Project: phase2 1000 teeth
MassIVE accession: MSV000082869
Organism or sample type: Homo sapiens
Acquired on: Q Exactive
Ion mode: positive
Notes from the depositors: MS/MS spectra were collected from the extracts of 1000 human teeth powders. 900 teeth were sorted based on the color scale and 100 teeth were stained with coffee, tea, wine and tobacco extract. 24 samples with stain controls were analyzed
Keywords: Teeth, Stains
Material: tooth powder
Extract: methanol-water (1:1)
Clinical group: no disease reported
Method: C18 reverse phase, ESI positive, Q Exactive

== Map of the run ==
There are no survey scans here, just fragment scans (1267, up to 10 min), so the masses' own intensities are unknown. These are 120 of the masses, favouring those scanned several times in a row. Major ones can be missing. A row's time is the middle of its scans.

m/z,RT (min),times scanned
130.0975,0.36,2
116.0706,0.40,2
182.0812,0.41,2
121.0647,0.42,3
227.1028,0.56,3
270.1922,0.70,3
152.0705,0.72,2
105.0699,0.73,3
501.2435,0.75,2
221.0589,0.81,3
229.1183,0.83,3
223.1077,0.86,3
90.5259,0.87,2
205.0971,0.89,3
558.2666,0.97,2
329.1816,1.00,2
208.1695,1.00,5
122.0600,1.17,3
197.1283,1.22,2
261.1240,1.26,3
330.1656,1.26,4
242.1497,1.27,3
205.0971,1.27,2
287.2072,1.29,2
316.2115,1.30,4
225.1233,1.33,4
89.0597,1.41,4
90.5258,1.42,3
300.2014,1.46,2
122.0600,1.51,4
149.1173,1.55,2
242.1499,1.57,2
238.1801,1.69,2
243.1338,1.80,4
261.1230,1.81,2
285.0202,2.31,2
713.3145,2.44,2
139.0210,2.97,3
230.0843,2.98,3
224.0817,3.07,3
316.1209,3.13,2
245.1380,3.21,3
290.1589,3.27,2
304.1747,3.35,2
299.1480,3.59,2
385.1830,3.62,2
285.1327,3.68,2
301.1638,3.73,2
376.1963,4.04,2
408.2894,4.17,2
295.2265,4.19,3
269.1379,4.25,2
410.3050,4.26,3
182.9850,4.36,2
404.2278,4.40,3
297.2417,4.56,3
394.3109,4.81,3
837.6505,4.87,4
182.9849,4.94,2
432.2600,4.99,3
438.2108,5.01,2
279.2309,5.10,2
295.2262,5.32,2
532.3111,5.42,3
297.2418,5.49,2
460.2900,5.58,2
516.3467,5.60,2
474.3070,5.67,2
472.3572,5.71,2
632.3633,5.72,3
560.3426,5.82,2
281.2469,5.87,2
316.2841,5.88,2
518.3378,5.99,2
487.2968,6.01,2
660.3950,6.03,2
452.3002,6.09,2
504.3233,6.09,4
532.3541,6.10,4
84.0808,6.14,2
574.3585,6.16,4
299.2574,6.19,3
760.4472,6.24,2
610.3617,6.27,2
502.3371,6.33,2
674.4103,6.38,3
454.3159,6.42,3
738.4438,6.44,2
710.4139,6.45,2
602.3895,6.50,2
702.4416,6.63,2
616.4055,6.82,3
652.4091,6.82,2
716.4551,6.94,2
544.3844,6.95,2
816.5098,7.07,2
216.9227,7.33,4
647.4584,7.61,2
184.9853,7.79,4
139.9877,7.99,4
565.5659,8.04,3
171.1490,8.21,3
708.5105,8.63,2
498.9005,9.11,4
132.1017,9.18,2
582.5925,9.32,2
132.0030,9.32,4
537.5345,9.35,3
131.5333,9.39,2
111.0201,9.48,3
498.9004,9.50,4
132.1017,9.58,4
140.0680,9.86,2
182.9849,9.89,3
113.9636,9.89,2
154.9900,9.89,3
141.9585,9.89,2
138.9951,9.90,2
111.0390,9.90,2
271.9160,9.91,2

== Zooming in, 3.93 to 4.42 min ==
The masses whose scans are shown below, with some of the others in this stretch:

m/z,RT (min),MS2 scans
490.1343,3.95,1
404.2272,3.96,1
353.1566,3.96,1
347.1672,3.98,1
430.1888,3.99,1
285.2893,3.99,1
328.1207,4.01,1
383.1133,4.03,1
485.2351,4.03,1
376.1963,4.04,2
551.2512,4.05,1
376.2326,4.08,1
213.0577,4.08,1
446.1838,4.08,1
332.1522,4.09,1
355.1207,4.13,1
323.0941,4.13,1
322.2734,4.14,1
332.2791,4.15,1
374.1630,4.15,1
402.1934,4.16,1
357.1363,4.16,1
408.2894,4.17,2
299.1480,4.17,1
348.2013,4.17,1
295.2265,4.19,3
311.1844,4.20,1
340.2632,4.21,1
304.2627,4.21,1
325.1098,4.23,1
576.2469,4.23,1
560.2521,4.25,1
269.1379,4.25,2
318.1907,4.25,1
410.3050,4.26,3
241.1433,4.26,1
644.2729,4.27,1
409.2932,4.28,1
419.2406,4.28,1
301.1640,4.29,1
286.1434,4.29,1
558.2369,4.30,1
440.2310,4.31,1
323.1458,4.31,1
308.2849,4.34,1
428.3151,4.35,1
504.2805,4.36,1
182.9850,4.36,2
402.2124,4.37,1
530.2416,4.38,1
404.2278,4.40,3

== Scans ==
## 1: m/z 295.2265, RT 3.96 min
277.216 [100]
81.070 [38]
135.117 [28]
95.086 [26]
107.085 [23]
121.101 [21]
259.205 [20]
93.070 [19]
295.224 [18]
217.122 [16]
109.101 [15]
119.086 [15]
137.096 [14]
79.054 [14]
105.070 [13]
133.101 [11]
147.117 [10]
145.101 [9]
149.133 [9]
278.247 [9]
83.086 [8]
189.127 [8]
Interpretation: Assigned ions: 277.216 C18H29O2+, 135.117 C10H15+, 121.101 C9H13+, 107.085 C8H11+, 95.086 C7H11+, 81.070 C6H9+. Ion formula C18H31O3+; adduct and structure open. Confidence 1.00.

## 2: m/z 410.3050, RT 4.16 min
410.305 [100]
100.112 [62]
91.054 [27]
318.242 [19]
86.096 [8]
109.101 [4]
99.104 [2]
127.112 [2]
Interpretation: Fragments: 318.242 C20H32NO2+, 100.112 C6H14N+, 91.054 C7H7+, 86.096 C5H12N+. Ion formula C27H40NO2+; adduct and structure open. Confidence 0.99.

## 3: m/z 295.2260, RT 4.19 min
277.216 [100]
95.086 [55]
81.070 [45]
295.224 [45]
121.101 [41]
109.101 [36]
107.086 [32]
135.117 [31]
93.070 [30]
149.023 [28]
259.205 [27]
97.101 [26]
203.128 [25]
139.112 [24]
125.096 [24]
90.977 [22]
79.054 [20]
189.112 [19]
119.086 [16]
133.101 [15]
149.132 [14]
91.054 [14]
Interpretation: Fragment formulas: 277.216 C18H29O2+, 121.101 C9H13+, 109.101 C8H13+, 107.086 C8H11+, 95.086 C7H11+, 81.070 C6H9+. Ion formula C18H31O3+; adduct and structure open. Confidence 1.00.

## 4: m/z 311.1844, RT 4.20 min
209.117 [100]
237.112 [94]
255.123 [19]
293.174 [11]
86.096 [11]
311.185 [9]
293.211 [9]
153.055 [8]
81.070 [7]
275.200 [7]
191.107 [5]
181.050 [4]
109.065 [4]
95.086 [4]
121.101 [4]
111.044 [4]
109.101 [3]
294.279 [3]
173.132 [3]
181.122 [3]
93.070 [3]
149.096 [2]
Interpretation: Assigned ions: 255.123 C13H19O5+, 237.112 C13H17O4+, 209.117 C12H17O3+. Level 4: C17H27O5+.

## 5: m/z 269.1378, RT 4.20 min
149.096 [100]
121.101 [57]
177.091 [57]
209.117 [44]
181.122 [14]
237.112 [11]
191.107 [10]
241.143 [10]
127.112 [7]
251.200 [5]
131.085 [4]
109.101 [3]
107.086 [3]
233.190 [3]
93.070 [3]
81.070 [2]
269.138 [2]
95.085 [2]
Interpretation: Fragments: 237.112 C13H17O4+, 209.117 C12H17O3+, 181.122 C11H17O2+, 177.091 C11H13O2+, 149.096 C10H13O+, 121.101 C9H13+. Ion formula C14H21O5+; adduct and structure open. Confidence 1.00.

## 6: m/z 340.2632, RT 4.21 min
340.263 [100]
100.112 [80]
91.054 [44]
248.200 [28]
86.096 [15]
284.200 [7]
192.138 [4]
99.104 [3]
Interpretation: Peaks explained: 248.200 C16H26NO+, 100.112 C6H14N+, 91.054 C7H7+. C23H34NO+; most likely C23H33NO as [M+H]+. No structure assigned. Confidence 0.87.
Structure candidates for C23H33NO [M+H]+, most likely first:
- N-benzyl-6-(4-phenylbutoxy)hexan-1-amine, c1ccc(CCCCOCCCCCCNCc2ccccc2)cc1: 20%
- CCCCN(C)CCC(Oc1ccc(C)c(C)c1C)c1ccccc1: 14%
- N-benzyl-N-[2-(4-tert-butylphenoxy)ethyl]butan-1-amine, CCCCN(CCOc1ccc(C(C)(C)C)cc1)Cc1ccccc1: 6%
- other: 60%

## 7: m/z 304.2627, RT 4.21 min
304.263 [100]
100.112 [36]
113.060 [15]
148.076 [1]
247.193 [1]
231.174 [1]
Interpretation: Best ion formula, uncertain: C20H34NO+. Confidence 0.88.

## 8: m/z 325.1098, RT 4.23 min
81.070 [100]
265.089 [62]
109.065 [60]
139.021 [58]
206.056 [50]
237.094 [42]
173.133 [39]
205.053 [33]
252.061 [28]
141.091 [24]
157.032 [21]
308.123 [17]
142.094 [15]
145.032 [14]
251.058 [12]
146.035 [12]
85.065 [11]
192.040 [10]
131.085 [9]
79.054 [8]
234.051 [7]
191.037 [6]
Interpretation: Precursor loses C2H4O2 to 265.089. C16H21O5S+; most likely C16H20O5S as [M+H]+. No structure assigned. Confidence 0.85. Likely class: Benzene and substituted derivatives.

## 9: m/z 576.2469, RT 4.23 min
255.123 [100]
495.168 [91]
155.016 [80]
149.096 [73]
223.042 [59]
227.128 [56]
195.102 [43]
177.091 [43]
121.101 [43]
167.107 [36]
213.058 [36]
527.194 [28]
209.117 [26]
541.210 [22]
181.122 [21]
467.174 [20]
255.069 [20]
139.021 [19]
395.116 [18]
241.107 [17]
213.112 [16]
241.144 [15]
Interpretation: Precursor loses H2O + NH3 to 541.210. Fragments with one fitting formula: 149.096 C10H13O+, 121.101 C9H13+. Formula candidates: C26H42NO11S+ 0.22.

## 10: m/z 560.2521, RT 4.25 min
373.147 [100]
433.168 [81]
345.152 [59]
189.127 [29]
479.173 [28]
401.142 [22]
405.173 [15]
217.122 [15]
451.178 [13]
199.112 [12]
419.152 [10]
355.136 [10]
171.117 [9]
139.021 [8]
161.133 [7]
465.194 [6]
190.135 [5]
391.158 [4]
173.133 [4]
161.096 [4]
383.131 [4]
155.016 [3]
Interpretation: Fragments with one fitting formula: 171.117 C13H15+, 161.133 C12H17+.

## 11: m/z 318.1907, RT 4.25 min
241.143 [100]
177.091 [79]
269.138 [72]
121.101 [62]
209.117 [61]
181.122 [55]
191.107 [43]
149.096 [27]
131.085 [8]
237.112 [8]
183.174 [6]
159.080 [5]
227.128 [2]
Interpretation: C15H28NO6+; most likely C15H24O6 as [M+NH4]+. No structure assigned. Confidence 0.97.

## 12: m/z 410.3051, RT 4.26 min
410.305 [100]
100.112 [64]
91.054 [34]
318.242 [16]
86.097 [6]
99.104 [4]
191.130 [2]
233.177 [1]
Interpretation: Assigned ions: 100.112 C6H14N+, 91.054 C7H7+. C27H40NO2+; most likely C27H40NO2 as [M]+. No structure assigned. Confidence 0.71.

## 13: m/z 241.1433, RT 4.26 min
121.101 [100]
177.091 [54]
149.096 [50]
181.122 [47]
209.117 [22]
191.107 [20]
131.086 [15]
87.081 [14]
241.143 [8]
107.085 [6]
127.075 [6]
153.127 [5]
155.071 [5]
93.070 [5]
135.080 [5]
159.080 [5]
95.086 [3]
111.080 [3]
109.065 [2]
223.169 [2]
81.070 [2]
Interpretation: Peaks explained: 181.122 C11H17O2+, 177.091 C11H13O2+, 149.096 C10H13O+, 121.101 C9H13+. C13H21O4+; most likely C13H20O4 as [M+H]+. No structure assigned. Confidence 0.91.

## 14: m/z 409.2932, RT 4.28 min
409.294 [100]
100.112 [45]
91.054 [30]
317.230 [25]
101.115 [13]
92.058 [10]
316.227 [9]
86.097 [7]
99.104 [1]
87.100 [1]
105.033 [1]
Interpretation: Best ion formula, uncertain: C27H38NO2+. The selected precursor is its M+1 isotope peak. Confidence 0.80.

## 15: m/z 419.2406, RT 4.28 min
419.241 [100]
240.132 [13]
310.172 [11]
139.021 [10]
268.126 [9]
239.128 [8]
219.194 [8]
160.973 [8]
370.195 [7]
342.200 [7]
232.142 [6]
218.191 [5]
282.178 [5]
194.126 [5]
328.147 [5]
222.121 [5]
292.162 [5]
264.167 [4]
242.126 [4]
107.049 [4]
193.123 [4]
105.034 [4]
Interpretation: Best ion formula, uncertain: C22H36NaO6+. A better scan would help confirm this.

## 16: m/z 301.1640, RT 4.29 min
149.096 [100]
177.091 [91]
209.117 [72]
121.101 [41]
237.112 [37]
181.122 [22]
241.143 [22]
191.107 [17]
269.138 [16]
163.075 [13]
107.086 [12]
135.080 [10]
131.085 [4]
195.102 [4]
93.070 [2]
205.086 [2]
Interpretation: Elutes with scan 11, and together they fit one molecule, C15H24O6, as [M+NH4]+ there and [M+H]+ here. So this ion is probably C15H25O6+.

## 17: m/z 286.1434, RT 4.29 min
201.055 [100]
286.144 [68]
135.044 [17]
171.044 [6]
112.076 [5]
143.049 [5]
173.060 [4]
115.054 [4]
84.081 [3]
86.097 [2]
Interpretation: Neutral losses: C5H11N (piperidine) to 201.055. C17H19NO3, seen as [M+H]+. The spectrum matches Piperine, O=C(C=CC=Cc1ccc2c(c1)OCO2)N1CCCCC1 (MSI level 2). Class: Alkaloids and derivatives.

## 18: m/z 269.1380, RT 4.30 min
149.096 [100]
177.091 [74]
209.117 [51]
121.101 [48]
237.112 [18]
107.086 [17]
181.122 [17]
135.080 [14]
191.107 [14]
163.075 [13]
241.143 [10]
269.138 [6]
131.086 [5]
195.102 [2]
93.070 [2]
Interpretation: Assigned ions: 237.112 C13H17O4+, 209.117 C12H17O3+, 177.091 C11H13O2+, 149.096 C10H13O+, 121.101 C9H13+, 107.086 C8H11+. Ion formula C14H21O5+; adduct and structure open. Confidence 1.00.

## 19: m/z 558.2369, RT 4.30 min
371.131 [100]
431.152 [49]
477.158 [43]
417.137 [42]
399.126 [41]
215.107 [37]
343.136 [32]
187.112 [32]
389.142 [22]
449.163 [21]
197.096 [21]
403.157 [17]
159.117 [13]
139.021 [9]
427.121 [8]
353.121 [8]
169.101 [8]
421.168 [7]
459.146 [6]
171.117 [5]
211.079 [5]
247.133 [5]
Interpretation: Fragments with one fitting formula: 171.117 C13H15+, 169.101 C13H13+, 159.117 C12H15+.

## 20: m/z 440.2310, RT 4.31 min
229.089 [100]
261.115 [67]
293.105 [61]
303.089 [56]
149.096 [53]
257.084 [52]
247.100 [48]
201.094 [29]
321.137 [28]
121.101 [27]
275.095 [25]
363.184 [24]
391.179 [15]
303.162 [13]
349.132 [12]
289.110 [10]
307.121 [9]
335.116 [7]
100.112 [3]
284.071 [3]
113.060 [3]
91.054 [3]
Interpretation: Fragments with one fitting formula: 149.096 C10H13O+, 121.101 C9H13+.

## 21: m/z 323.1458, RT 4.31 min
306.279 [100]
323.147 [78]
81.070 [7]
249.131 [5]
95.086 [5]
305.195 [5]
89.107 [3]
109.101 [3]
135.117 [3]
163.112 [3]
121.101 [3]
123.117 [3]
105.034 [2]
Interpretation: Comes out with scan 11, and the two masses fit one molecule, C15H24O6, as [M+NH4]+ there and [M+Na]+ here. That would make the ion C15H24NaO6+.

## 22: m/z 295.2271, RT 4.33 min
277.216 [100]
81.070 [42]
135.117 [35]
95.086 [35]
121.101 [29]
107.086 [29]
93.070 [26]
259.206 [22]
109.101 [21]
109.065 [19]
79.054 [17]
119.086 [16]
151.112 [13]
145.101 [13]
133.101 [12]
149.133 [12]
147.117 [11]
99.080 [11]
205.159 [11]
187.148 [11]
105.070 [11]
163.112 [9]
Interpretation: Assigned product ions: 277.216 C18H29O2+, 135.117 C10H15+, 81.070 C6H9+. Ion formula C18H31O3+; adduct and structure open. Confidence 1.00.

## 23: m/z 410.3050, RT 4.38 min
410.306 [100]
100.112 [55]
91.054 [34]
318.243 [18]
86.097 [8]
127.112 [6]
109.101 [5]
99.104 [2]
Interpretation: Fragment formulas: 318.243 C20H32NO2+, 100.112 C6H14N+, 91.054 C7H7+, 86.097 C5H12N+. Ion formula C27H40NO2+; adduct and structure open. Confidence 0.99.

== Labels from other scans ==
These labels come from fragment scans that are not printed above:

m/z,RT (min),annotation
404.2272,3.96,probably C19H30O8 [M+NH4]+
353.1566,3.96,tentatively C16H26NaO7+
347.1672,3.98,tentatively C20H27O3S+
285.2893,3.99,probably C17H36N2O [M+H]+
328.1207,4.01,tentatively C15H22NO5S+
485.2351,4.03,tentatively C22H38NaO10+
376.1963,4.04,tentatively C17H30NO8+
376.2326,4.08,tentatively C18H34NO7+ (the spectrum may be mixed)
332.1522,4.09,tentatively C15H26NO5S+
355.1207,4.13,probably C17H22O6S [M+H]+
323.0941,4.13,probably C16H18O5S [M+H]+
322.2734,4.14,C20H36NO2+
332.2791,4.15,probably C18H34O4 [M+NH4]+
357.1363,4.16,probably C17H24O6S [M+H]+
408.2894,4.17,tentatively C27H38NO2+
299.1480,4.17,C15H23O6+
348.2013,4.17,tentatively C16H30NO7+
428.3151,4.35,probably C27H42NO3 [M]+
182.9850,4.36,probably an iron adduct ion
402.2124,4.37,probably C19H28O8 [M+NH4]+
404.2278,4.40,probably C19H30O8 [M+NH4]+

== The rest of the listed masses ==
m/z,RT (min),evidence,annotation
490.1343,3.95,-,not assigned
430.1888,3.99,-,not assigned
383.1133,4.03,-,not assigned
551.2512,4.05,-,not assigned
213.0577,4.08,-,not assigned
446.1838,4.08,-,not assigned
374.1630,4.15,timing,probably [M+NH4]+ of the molecule that gives 357.1363 (C17H24O6S)
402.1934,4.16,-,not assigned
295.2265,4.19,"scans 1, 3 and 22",C18H31O3+
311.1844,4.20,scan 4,C17H27O5+
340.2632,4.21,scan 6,probably C23H33NO [M+H]+
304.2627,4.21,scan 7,tentatively C20H34NO+
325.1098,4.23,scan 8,probably C16H20O5S [M+H]+
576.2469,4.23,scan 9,not assigned
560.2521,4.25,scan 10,not assigned
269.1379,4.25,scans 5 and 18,C14H21O5+
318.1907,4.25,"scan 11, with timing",probably [M+NH4]+ of the molecule that gives 301.1640 (C15H24O6)
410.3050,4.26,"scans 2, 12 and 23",probably C27H40NO2 [M]+
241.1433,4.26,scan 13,probably C13H20O4 [M+H]+
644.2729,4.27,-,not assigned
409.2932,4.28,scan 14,perhaps an isotope peak of C27H38NO2+
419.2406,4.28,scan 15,tentatively C22H36NaO6+
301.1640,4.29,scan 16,probably C15H24O6 [M+H]+
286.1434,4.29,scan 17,"putatively Piperine, C17H19NO3 [M+H]+"
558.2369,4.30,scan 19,not assigned
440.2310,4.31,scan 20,not assigned
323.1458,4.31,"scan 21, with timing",probably [M+Na]+ of the molecule that gives 301.1640 (C15H24O6)
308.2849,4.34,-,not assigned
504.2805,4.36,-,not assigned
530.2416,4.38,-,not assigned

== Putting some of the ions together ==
- At 4.16 min, 2 masses probably come from one molecule, C17H24O6S: 357.1363 [M+H]+ and 374.1630 [M+NH4]+.
- At 4.29 min, 3 masses probably come from one molecule, C15H24O6: 301.1640 [M+H]+, 323.1458 [M+Na]+ and 318.1907 [M+NH4]+.